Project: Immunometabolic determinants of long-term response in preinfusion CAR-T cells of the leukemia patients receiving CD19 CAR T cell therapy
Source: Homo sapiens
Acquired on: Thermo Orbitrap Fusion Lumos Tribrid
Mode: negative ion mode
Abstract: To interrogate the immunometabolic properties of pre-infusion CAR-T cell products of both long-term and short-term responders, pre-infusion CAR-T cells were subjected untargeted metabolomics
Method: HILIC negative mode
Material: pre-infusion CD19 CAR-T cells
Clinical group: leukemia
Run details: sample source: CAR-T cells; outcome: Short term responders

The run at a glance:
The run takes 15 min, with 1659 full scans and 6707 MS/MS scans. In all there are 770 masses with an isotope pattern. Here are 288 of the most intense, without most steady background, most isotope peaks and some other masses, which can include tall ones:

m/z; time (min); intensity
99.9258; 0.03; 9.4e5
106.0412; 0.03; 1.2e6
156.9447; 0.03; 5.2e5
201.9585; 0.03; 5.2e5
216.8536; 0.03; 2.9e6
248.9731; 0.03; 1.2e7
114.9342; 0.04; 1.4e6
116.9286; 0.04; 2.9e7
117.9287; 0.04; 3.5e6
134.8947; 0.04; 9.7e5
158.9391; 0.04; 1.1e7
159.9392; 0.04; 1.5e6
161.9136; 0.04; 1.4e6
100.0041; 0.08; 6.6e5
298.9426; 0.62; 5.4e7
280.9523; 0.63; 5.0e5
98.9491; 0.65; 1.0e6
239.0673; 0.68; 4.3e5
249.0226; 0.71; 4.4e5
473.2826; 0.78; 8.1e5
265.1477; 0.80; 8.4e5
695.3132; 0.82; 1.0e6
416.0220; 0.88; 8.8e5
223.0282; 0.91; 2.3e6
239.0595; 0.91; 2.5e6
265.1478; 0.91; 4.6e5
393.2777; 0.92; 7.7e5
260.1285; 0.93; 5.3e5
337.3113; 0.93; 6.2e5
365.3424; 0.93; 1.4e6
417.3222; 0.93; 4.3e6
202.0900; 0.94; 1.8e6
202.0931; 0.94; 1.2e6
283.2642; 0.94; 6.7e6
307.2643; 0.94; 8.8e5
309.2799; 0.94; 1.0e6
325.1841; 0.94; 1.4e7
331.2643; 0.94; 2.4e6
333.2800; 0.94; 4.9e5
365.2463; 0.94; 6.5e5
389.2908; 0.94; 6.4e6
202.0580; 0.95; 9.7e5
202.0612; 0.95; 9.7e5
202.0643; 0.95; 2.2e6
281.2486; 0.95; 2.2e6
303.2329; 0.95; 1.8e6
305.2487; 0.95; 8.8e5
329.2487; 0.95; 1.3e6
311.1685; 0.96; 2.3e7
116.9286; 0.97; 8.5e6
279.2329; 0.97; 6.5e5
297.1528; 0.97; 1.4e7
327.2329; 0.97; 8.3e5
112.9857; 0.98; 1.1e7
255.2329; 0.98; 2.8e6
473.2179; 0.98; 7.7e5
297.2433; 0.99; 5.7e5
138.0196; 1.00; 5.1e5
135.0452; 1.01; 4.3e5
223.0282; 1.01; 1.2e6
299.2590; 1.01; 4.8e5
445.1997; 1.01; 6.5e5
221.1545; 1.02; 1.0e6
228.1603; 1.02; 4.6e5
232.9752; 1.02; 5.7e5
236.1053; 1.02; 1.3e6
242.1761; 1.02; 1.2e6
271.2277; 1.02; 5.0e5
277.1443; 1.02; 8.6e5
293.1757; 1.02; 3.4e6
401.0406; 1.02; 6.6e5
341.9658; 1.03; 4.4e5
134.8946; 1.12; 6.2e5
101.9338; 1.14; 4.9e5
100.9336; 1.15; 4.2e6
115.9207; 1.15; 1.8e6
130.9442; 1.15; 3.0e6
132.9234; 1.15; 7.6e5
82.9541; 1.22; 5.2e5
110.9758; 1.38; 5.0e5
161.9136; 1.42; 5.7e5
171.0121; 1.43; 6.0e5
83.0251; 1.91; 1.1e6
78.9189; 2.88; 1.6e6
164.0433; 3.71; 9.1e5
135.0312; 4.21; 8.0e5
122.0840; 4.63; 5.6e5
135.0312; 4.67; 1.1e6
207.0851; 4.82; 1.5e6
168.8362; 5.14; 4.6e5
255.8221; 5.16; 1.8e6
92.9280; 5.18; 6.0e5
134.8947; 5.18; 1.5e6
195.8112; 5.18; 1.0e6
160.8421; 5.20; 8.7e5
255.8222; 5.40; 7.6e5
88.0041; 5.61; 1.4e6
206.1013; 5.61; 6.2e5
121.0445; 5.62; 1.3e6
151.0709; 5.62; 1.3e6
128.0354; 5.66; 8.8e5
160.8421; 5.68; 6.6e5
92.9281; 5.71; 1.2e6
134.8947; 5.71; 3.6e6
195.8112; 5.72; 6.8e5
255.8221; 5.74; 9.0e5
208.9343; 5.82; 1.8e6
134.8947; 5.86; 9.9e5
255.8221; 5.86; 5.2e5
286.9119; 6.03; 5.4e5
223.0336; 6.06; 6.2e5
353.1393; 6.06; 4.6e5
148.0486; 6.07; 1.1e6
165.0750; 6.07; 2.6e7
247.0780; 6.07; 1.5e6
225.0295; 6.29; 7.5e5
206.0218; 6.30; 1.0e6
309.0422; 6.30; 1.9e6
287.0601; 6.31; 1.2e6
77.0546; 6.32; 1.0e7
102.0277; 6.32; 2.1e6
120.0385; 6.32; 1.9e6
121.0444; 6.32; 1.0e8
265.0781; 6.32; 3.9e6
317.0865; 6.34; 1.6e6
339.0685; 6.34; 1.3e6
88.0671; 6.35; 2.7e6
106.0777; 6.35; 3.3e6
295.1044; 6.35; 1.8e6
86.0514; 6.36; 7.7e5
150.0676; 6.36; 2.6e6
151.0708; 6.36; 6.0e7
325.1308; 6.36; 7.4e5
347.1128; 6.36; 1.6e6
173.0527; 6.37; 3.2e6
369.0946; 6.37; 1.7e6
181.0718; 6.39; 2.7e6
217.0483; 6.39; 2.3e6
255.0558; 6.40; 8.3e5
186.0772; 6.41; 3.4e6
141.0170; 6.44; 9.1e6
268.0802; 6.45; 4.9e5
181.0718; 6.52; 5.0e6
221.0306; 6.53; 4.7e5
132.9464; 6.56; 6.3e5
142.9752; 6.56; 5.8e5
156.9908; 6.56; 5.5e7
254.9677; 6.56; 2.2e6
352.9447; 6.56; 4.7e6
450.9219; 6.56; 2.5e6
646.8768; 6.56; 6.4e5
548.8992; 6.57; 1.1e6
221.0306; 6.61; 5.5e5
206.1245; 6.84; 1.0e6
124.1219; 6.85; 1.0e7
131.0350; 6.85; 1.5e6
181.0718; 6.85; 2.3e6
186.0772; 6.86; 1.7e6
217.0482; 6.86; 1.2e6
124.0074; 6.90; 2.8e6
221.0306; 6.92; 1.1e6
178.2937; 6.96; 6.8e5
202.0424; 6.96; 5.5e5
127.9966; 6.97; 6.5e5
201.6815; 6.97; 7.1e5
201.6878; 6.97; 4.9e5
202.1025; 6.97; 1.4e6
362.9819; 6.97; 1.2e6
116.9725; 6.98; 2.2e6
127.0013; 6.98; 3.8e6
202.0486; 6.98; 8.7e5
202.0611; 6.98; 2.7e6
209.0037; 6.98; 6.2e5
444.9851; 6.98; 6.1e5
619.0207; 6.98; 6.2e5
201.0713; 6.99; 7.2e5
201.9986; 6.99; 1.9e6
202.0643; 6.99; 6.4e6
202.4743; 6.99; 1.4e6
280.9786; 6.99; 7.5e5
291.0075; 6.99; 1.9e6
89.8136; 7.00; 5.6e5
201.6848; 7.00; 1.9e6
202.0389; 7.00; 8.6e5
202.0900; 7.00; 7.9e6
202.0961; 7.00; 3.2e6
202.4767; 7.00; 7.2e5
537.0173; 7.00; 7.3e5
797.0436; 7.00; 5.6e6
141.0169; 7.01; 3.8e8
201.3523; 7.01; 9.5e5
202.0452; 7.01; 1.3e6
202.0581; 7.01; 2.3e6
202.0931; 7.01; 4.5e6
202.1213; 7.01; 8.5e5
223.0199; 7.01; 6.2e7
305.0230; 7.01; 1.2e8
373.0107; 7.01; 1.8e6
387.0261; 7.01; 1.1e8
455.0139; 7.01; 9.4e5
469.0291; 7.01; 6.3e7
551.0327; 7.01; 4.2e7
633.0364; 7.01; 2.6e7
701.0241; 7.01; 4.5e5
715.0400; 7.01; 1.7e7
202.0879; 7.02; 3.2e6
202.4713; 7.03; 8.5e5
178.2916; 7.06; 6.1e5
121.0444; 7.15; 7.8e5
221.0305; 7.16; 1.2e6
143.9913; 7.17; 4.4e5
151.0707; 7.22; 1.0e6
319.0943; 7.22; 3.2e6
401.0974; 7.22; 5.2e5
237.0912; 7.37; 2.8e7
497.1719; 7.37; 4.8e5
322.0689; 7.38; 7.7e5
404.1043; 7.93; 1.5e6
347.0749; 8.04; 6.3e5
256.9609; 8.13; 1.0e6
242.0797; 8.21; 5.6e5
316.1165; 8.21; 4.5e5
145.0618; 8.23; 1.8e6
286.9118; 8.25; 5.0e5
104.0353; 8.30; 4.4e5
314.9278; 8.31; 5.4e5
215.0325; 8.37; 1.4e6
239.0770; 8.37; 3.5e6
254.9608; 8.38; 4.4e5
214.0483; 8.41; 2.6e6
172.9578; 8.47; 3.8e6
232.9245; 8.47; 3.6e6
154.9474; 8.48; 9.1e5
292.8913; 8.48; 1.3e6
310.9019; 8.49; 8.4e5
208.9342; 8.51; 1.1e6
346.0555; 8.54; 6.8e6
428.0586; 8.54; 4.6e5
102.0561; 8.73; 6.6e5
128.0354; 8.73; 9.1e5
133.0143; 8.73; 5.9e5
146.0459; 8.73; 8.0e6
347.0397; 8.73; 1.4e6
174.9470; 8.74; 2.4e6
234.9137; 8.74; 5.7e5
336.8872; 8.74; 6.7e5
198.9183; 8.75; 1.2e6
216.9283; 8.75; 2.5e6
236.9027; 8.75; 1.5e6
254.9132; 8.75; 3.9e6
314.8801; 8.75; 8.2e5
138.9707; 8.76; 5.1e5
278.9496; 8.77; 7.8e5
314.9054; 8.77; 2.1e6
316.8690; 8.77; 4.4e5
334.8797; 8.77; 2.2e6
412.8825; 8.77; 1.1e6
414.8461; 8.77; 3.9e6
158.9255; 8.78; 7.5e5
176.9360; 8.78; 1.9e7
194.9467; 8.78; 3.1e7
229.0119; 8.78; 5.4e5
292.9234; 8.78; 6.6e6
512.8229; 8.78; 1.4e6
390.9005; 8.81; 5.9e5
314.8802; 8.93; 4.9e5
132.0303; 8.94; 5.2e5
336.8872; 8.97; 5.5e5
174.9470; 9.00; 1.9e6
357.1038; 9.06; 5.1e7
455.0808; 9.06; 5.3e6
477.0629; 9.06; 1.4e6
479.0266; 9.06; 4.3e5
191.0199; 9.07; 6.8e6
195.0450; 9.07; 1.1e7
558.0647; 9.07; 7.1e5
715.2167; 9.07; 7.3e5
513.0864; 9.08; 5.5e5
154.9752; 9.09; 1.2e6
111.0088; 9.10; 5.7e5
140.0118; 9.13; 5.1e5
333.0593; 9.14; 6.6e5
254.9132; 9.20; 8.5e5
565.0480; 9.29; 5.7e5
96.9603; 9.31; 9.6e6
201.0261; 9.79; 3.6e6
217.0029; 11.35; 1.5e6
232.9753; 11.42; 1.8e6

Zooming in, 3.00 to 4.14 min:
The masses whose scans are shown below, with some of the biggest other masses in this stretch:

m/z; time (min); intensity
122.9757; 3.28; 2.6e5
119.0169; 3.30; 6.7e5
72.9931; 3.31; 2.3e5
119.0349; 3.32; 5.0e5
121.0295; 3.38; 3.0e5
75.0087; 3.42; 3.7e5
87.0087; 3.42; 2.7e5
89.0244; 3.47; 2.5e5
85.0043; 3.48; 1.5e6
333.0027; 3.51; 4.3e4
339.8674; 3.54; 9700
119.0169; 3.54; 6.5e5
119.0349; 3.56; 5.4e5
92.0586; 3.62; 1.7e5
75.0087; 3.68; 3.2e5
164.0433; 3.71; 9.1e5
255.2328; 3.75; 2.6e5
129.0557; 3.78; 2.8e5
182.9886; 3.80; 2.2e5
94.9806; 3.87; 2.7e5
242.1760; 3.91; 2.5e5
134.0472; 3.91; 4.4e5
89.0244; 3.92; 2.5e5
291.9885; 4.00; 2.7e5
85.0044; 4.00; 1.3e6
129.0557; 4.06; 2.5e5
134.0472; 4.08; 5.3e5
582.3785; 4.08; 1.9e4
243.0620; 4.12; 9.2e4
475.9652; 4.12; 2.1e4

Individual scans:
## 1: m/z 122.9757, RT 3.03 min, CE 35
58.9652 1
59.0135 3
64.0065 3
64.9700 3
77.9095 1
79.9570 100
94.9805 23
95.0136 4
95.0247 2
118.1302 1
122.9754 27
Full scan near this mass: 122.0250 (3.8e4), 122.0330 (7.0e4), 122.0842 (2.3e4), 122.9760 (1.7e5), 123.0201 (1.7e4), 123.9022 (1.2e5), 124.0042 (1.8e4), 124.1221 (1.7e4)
Ion formula C2H3O4S-; adduct and structure open. (p = 1.00). Class: Organic sulfonic acids and derivatives.
Peaks: 94.9805 CH3O3S- loss of CO | 122.9754 C2H3O4S- (precursor)

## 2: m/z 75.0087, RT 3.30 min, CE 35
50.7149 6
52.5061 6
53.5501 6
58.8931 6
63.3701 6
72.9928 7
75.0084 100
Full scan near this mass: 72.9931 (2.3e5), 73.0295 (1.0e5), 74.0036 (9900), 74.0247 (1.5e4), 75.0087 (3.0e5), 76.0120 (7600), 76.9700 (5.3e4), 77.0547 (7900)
Ion formula C2H3O3-; adduct and structure open. A better scan would help confirm this.

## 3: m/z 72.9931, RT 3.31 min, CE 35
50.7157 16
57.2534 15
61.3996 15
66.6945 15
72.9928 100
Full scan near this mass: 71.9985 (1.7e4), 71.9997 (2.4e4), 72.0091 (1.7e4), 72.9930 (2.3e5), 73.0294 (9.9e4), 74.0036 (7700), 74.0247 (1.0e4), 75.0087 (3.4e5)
Ion formula C2HO3-; adduct and structure open. A better scan would help confirm this.

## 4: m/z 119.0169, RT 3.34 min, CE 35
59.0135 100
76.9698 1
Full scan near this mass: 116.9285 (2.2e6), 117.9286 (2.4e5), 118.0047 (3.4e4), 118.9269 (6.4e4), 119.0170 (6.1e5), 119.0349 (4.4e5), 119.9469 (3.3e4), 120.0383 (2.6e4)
Likely formula C4H8O2S ([M-H]-, ion C4H7O2S-). (p = 0.89).
Ranked candidates for C4H8O2S [M-H]-: 3-(Methylthio)propionic acid, CSCCC(=O)O (0.21) | 2-sulfanylethyl acetate, CC(=O)OCCS (0.03) | other (0.76)
Peaks: 59.0135 C2H3O2- loss of C2H4S

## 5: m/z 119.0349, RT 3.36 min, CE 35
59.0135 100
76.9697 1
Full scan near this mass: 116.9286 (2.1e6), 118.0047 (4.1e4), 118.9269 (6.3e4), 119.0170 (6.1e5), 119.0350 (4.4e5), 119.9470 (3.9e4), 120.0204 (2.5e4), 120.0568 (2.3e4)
Ion formula C4H7O4-; adduct and structure open. (p = 1.00) The spectrum may be mixed.
Peaks: 59.0135 C2H3O2- loss of C2H4O2

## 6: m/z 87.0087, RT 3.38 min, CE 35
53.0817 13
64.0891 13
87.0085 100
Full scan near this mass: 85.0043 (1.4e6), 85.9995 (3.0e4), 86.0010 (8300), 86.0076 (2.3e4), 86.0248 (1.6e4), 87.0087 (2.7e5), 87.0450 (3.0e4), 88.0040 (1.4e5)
Best ion formula, uncertain: C3H3O3-. A better scan would help confirm this.

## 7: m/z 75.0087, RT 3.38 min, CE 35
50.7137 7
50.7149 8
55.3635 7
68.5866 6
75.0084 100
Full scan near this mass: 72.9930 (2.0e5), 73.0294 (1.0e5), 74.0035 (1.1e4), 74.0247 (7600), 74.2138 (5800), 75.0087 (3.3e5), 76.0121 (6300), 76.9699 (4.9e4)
Ion formula C2H3O3-; adduct and structure open. A better scan would help confirm this.

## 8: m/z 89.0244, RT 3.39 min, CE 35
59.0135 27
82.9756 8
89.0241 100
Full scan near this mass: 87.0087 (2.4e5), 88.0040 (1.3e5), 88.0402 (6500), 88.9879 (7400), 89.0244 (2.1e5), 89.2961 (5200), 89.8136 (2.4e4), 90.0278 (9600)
Likely formula C3H6O3 ([M-H]-, ion C3H5O3-). A better scan would help confirm this. (p = 0.82).
Ranked candidates for C3H6O3 [M-H]-: 3-hydroxypropionic acid, O=C(O)CCO (0.32) | Methoxyacetic acid, COCC(=O)O (0.09) | 3-(hydroxymethyl)oxiran-2-ol, OCC1OC1O (0.08) | other (0.51)
Peaks: 59.0135 C2H3O2- loss of CH2O | 89.0241 C3H5O3- (precursor)

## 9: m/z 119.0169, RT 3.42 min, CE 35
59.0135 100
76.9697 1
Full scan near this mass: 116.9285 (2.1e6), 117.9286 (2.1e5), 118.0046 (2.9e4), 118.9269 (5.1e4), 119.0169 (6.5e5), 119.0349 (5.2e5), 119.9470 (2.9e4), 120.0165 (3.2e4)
Likely formula C4H8O2S ([M-H]-, ion C4H7O2S-). (p = 0.89).
Ranked candidates for C4H8O2S [M-H]-: 3-(Methylthio)propionic acid, CSCCC(=O)O (0.21) | 2-sulfanylethyl acetate, CC(=O)OCCS (0.03) | other (0.76)
Peaks: 59.0135 C2H3O2- loss of C2H4S

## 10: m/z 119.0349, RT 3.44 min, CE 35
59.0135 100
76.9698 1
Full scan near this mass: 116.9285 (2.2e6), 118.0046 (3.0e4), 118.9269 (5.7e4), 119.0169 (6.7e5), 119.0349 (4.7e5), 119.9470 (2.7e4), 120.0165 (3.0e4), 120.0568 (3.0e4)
Ion formula C4H7O4-; adduct and structure open. (p = 1.00) The spectrum may be mixed.
Peaks: 59.0135 C2H3O2- loss of C2H4O2

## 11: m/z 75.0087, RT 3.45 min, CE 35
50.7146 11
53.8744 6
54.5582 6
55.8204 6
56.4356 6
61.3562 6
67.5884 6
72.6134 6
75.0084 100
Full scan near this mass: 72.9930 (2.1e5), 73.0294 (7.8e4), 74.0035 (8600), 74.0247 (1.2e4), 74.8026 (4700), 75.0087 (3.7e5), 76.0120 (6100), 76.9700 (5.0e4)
Ion formula C2H3O3-; adduct and structure open. A better scan would help confirm this.

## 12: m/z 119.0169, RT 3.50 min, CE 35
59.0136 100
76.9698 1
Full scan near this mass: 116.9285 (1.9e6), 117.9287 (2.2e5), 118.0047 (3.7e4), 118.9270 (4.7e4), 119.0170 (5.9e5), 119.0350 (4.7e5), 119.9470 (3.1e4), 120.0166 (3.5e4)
Likely formula C4H8O2S ([M-H]-, ion C4H7O2S-). (p = 0.89) The spectrum may be mixed.
Ranked candidates for C4H8O2S [M-H]-: 3-(Methylthio)propionic acid, CSCCC(=O)O (0.21) | 2-sulfanylethyl acetate, CC(=O)OCCS (0.03) | other (0.76)
Peaks: 59.0136 C2H3O2- loss of C2H4S

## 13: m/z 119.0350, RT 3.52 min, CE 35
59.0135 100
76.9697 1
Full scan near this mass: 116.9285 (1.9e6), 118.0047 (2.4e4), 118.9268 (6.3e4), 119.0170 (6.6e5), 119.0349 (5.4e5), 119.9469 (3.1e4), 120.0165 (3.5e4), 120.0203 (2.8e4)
Ion formula C4H7O4-; adduct and structure open. (p = 1.00) The spectrum may be mixed.
Peaks: 59.0135 C2H3O2- loss of C2H4O2

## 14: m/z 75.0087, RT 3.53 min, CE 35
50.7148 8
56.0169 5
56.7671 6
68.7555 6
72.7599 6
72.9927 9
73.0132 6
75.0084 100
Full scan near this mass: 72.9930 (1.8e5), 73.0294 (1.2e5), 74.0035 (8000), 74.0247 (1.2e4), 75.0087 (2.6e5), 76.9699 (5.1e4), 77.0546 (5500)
Likely formula C2H4O3 ([M-H]-, ion C2H3O3-).

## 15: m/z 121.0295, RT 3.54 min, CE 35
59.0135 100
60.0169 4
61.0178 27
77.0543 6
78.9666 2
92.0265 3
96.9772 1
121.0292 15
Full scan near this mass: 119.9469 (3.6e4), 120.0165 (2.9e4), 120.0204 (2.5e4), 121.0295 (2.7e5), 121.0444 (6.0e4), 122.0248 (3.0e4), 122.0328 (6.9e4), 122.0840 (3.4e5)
Unknown.

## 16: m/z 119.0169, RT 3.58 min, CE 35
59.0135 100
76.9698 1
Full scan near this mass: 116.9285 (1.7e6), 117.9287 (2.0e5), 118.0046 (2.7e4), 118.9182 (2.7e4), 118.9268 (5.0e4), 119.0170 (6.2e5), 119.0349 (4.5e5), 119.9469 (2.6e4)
Likely formula C4H8O2S ([M-H]-, ion C4H7O2S-). (p = 0.89).
Ranked candidates for C4H8O2S [M-H]-: 3-(Methylthio)propionic acid, CSCCC(=O)O (0.21) | 2-sulfanylethyl acetate, CC(=O)OCCS (0.03) | other (0.76)
Peaks: 59.0135 C2H3O2- loss of C2H4S

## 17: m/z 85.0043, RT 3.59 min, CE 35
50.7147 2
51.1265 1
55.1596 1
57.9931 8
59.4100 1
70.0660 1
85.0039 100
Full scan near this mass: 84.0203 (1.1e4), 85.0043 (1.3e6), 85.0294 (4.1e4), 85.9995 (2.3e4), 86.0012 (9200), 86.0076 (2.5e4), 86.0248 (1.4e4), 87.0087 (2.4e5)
Likely formula C2H2N2O2 ([M-H]-, ion C2HN2O2-). A better scan would help confirm this. (p = 0.93).
Ranked candidates for C2H2N2O2 [M-H]-: 1-cyano-N-hydroxyformamide, N#CC(=O)NO (0.06) | 1,2,4-oxadiazol-3-one, O=c1nco[nH]1 (0.04) | 1,2,5-oxadiazol-3-one, Oc1cnon1 (in silico) (0.03) | other (0.87)
Peaks: 57.9931 CNO2- loss of HCN | 85.0039 C2HN2O2- (precursor)

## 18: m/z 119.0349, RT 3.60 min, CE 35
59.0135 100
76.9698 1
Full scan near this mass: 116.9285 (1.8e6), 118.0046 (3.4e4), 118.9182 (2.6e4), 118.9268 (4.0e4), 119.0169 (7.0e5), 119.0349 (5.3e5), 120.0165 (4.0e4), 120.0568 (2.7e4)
Ion formula C4H7O4-; adduct and structure open. (p = 1.00) The spectrum may be mixed.
Peaks: 59.0135 C2H3O2- loss of C2H4O2

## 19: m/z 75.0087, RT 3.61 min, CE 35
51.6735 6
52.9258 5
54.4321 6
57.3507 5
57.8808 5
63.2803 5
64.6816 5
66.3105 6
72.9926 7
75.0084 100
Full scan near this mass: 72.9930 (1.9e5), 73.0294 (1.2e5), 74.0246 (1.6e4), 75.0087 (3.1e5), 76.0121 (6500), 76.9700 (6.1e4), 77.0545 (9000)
Ion formula C2H3O3-; adduct and structure open. A better scan would help confirm this.

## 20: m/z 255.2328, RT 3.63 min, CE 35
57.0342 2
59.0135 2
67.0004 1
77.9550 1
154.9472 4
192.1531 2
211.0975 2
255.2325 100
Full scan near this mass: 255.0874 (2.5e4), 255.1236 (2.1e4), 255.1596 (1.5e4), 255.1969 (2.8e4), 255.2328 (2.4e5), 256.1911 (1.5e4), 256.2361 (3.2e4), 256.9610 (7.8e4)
Likely formula C16H32O2 ([M-H]-, ion C16H31O2-).

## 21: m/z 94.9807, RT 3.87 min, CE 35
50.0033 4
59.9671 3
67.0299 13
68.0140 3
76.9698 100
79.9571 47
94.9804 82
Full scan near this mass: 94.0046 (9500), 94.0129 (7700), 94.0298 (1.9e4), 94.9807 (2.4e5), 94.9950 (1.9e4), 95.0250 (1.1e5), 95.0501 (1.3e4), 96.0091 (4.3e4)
Ion formula CH3O3S-; adduct and structure open. May be an in-source fragment. (p = 0.92).
Peaks: 76.9698 CHO2S- loss of H2O | 94.9804 CH3O3S- (precursor)

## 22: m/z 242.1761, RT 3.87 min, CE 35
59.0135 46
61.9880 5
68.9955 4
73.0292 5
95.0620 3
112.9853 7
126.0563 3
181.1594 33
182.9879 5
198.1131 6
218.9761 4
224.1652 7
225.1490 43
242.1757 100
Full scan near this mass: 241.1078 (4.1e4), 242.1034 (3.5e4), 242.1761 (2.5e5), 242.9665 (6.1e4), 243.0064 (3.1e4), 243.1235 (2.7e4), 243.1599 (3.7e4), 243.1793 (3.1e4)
Ion formula C13H24NO3-; adduct and structure open. (p = 0.97). Class: Fatty Acyls.
Peaks: 59.0135 C2H3O2- loss of C11H21NO | 73.0292 C3H5O2- loss of C10H19NO | 126.0563 C6H8NO2- loss of C7H16O | 181.1594 C12H21O- loss of CH3NO2 | 198.1131 C10H16NO3- loss of C3H8 | 224.1652 C13H22NO2- loss of H2O | 225.1490 C13H21O3- loss of NH3 | 242.1757 C13H24NO3- (precursor)

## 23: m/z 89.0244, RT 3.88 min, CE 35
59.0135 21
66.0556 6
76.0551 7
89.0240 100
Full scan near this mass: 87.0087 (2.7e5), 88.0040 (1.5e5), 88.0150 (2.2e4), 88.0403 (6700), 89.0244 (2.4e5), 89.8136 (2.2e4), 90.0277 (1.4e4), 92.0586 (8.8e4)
Likely formula C3H6O3 ([M-H]-, ion C3H5O3-). (p = 0.92).
Ranked candidates for C3H6O3 [M-H]-: 3-hydroxypropionic acid, O=C(O)CCO (0.36) | 3-(hydroxymethyl)oxiran-2-ol, OCC1OC1O (0.11) | Methoxyacetic acid, COCC(=O)O (0.10) | other (0.43)
Peaks: 59.0135 C2H3O2- loss of CH2O | 89.0240 C3H5O3- (precursor)

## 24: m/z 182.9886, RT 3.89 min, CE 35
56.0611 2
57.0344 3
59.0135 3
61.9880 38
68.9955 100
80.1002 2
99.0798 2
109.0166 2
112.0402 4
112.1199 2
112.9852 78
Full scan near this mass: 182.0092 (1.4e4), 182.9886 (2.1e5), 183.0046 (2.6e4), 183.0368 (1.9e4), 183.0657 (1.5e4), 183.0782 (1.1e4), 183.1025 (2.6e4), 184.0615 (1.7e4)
Ion formula C3HF6O2-; adduct and structure open. (p = 0.99). Class: Organooxygen compounds.
Peaks: 68.9955 CF3- loss of C2HF3O2 | 112.9852 C2F3O2- loss of CHF3

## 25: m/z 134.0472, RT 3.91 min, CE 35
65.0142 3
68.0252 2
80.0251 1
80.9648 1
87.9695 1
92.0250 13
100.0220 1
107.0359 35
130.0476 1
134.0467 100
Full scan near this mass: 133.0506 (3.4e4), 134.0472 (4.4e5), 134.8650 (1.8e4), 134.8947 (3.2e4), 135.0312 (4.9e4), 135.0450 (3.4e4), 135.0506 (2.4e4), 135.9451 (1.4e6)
Neutral formula C5H5N5 ([M-H]-); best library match Adenine, SMILES Nc1ncnc2[nH]cnc12. Class: Organoheterocyclic compounds / Imidazopyrimidines.
Peaks: 65.0142 C3HN2- loss of C2H3N3 | 80.0251 C3H2N3- loss of C2H2N2 | 92.0250 C4H2N3- loss of CH2N2 | 107.0359 C4H3N4- loss of HCN | 134.0467 C5H4N5- (precursor)

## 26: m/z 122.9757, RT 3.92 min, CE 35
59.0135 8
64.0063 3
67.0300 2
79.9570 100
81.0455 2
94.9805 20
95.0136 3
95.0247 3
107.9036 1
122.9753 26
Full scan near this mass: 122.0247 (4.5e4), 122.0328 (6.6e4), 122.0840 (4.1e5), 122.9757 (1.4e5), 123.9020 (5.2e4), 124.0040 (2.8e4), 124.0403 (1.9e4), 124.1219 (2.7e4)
Ion formula C2H3O4S-; adduct and structure open. (p = 1.00). Class: Organic sulfonic acids and derivatives.
Peaks: 59.0135 C2H3O2- loss of O2S | 94.9805 CH3O3S- loss of CO | 122.9753 C2H3O4S- (precursor)

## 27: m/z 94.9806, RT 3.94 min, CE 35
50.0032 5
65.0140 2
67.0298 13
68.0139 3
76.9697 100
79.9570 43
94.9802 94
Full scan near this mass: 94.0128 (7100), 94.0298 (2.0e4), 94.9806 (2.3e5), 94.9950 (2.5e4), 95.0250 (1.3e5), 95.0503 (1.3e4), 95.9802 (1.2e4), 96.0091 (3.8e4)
Ion formula CH3O3S-; adduct and structure open. May be an in-source fragment. (p = 0.95).
Peaks: 76.9697 CHO2S- loss of H2O | 94.9802 CH3O3S- (precursor)

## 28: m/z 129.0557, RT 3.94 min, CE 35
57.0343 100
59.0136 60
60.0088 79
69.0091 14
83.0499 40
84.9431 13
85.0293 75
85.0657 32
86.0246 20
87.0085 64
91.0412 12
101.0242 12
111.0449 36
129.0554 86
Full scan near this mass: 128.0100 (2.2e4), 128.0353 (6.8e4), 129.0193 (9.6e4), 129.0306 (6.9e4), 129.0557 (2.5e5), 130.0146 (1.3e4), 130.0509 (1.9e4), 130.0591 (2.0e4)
Ion formula C6H9O3-; adduct and structure open. (p = 1.00).
Peaks: 57.0343 C3H5O- loss of C3H4O2 | 59.0136 C2H3O2- loss of C4H6O | 83.0499 C5H7O- loss of CH2O2 | 85.0293 C4H5O2- loss of C2H4O | 85.0657 C5H9O- loss of CO2 | 87.0085 C3H3O3- loss of C3H6 | 101.0242 C4H5O3- loss of C2H4 | 111.0449 C6H7O2- loss of H2O | 129.0554 C6H9O3- (precursor)

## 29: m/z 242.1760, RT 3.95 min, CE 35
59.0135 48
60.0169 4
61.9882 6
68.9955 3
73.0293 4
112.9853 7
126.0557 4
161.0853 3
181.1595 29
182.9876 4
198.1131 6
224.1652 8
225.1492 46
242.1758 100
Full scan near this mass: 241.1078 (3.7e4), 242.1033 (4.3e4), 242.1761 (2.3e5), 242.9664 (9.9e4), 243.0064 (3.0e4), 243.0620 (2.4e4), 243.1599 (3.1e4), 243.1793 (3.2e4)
Ion formula C13H24NO3-; adduct and structure open. (p = 0.97). Class: Fatty Acyls.
Peaks: 59.0135 C2H3O2- loss of C11H21NO | 73.0293 C3H5O2- loss of C10H19NO | 126.0557 C6H8NO2- loss of C7H16O | 181.1595 C12H21O- loss of CH3NO2 | 198.1131 C10H16NO3- loss of C3H8 | 224.1652 C13H22NO2- loss of H2O | 225.1492 C13H21O3- loss of NH3 | 242.1758 C13H24NO3- (precursor)

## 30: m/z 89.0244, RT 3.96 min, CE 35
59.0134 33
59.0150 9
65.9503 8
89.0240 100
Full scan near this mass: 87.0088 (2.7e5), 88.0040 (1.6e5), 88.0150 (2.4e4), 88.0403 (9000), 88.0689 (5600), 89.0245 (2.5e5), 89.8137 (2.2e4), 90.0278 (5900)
Likely formula C3H6O3 ([M-H]-, ion C3H5O3-). (p = 0.94).
Ranked candidates for C3H6O3 [M-H]-: 3-hydroxypropionic acid, O=C(O)CCO (0.36) | Methoxyacetic acid, COCC(=O)O (0.10) | other (0.54)
Peaks: 59.0134 C2H3O2- loss of CH2O | 89.0240 C3H5O3- (precursor)

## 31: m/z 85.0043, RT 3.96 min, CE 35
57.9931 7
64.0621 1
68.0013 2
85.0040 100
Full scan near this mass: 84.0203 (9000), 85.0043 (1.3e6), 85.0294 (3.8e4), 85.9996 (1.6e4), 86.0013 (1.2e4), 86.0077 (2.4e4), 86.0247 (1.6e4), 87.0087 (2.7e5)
Likely formula C2H2N2O2 ([M-H]-, ion C2HN2O2-). (p = 0.99).
Ranked candidates for C2H2N2O2 [M-H]-: 1-cyano-N-hydroxyformamide, N#CC(=O)NO (0.29) | Furoxan, [O-][n+]1ccno1 (0.07) | other (0.64)
Peaks: 57.9931 CNO2- loss of HCN | 68.0013 C2N2O-• | 85.0040 C2HN2O2- (precursor)

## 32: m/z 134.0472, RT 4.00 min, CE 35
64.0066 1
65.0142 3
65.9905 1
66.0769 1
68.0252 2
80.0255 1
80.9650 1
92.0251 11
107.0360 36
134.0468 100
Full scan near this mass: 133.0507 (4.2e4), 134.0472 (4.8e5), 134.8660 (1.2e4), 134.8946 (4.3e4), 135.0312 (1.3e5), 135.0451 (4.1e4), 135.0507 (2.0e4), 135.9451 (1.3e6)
[M-H]- of Adenine (C5H5N5); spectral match. n1cnc2[nH]cnc2c1N. Compound class: Organoheterocyclic compounds / Imidazopyrimidines.
Peaks: 65.0142 C3HN2- loss of C2H3N3 | 80.0255 C3H2N3- loss of C2H2N2 | 92.0251 C4H2N3- loss of CH2N2 | 107.0360 C4H3N4- loss of HCN | 134.0468 C5H4N5- (precursor)

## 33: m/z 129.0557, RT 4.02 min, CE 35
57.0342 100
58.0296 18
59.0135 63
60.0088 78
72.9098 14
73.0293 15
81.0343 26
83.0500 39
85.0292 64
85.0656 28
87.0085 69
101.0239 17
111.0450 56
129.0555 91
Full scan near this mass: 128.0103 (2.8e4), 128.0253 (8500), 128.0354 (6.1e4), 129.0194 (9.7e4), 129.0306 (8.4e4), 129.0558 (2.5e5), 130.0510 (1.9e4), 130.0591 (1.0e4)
Ion formula C6H9O3-; adduct and structure open. (p = 1.00).
Peaks: 57.0342 C3H5O- loss of C3H4O2 | 59.0135 C2H3O2- loss of C4H6O | 73.0293 C3H5O2- loss of C3H4O | 81.0343 C5H5O- loss of CH4O2 | 83.0500 C5H7O- loss of CH2O2 | 85.0292 C4H5O2- loss of C2H4O | 85.0656 C5H9O- loss of CO2 | 87.0085 C3H3O3- loss of C3H6 | 101.0239 C4H5O3- loss of C2H4 | 111.0450 C6H7O2- loss of H2O | 129.0555 C6H9O3- (precursor)

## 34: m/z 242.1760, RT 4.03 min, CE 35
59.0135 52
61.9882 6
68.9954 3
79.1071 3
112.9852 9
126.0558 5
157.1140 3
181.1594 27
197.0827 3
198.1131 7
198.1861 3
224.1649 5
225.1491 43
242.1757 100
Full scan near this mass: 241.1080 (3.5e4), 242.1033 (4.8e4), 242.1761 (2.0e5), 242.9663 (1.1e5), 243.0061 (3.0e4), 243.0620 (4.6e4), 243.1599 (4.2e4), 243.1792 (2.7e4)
Ion formula C13H24NO3-; adduct and structure open. (p = 0.97). Class: Fatty Acyls.
Peaks: 59.0135 C2H3O2- loss of C11H21NO | 126.0558 C6H8NO2- loss of C7H16O | 181.1594 C12H21O- loss of CH3NO2 | 198.1131 C10H16NO3- loss of C3H8 | 198.1861 C12H24NO- loss of CO2 | 224.1649 C13H22NO2- loss of H2O | 225.1491 C13H21O3- loss of NH3 | 242.1757 C13H24NO3- (precursor)

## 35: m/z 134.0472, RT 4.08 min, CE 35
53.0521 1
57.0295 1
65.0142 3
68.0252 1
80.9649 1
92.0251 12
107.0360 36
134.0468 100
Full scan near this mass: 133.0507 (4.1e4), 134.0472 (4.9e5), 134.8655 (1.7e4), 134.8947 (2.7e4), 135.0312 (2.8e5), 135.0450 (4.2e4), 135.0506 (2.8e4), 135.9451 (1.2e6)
[M-H]- of C5H5N5: Adenine, Nc1nc[nH]c2ncnc1-2. (p = 0.95).
Ranked candidates for C5H5N5 [M-H]-: Adenine, Nc1nc[nH]c2ncnc1-2 (0.95) | other (0.05)
Peaks: 65.0142 C3HN2- loss of C2H3N3 | 92.0251 C4H2N3- loss of CH2N2 | 107.0360 C4H3N4- loss of HCN | 134.0468 C5H4N5- (precursor)

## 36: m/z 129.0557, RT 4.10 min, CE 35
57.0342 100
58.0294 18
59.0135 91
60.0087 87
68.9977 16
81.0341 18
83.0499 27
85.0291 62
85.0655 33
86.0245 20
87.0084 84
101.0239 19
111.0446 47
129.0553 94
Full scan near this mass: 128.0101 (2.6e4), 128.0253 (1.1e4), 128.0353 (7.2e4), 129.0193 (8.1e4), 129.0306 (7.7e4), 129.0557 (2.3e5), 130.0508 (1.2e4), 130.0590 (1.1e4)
Ion formula C6H9O3-; adduct and structure open. (p = 1.00).
Peaks: 57.0342 C3H5O- loss of C3H4O2 | 59.0135 C2H3O2- loss of C4H6O | 68.9977 C3HO2- loss of C3H8O | 81.0341 C5H5O- loss of CH4O2 | 83.0499 C5H7O- loss of CH2O2 | 85.0291 C4H5O2- loss of C2H4O | 85.0655 C5H9O- loss of CO2 | 87.0084 C3H3O3- loss of C3H6 | 101.0239 C4H5O3- loss of C2H4 | 111.0446 C6H7O2- loss of H2O | 129.0553 C6H9O3- (precursor)

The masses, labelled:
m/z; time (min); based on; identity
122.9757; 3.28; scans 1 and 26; C2H3O4S-
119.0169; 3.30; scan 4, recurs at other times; probably C4H8O2S [M-H]- (perhaps background, or a peak's tail)
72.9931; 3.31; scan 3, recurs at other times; probably C2HO3- (perhaps background, or a peak's tail)
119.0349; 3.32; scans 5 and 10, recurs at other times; C4H7O4- (the spectrum may be mixed) (perhaps background, or a peak's tail)
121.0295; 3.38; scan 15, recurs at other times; unlabelled (perhaps background, or a peak's tail)
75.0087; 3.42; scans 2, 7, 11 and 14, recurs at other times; probably C2H4O3 [M-H]- (perhaps background, or a peak's tail)
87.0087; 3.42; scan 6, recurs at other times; tentatively C3H3O3- (perhaps background, or a peak's tail)
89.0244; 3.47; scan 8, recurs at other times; probably C3H6O3 [M-H]- (perhaps background, or a peak's tail)
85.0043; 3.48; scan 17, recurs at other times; probably C2H2N2O2 [M-H]- (perhaps background, or a peak's tail)
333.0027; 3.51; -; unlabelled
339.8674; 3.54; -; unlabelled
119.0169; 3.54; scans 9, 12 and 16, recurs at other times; probably C4H8O2S [M-H]- (perhaps background, or a peak's tail)
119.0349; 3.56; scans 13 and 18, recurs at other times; C4H7O4- (the spectrum may be mixed) (perhaps background, or a peak's tail)
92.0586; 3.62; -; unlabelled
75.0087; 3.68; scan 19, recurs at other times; probably C2H3O3- (perhaps background, or a peak's tail)
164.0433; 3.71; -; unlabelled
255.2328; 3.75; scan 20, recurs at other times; probably C16H32O2 [M-H]- (perhaps background, or a peak's tail)
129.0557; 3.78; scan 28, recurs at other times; C6H9O3- (perhaps background, or a peak's tail)
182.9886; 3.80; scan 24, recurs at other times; C3HF6O2- (perhaps background, or a peak's tail)
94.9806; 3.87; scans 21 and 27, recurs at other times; probably CH3O3S- (perhaps background, or a peak's tail)
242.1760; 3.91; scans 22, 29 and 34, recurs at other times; C13H24NO3- (perhaps background, or a peak's tail)
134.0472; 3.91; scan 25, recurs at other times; putatively Adenine, C5H5N5 [M-H]- (perhaps background, or a peak's tail)
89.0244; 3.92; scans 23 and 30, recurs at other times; probably C3H6O3 [M-H]- (perhaps background, or a peak's tail)
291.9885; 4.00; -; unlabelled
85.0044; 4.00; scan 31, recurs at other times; probably C2H2N2O2 [M-H]- (perhaps background, or a peak's tail)
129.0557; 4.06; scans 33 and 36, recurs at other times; C6H9O3- (perhaps background, or a peak's tail)
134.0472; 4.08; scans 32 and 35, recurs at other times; putatively Adenine, C5H5N5 [M-H]- (perhaps background, or a peak's tail)
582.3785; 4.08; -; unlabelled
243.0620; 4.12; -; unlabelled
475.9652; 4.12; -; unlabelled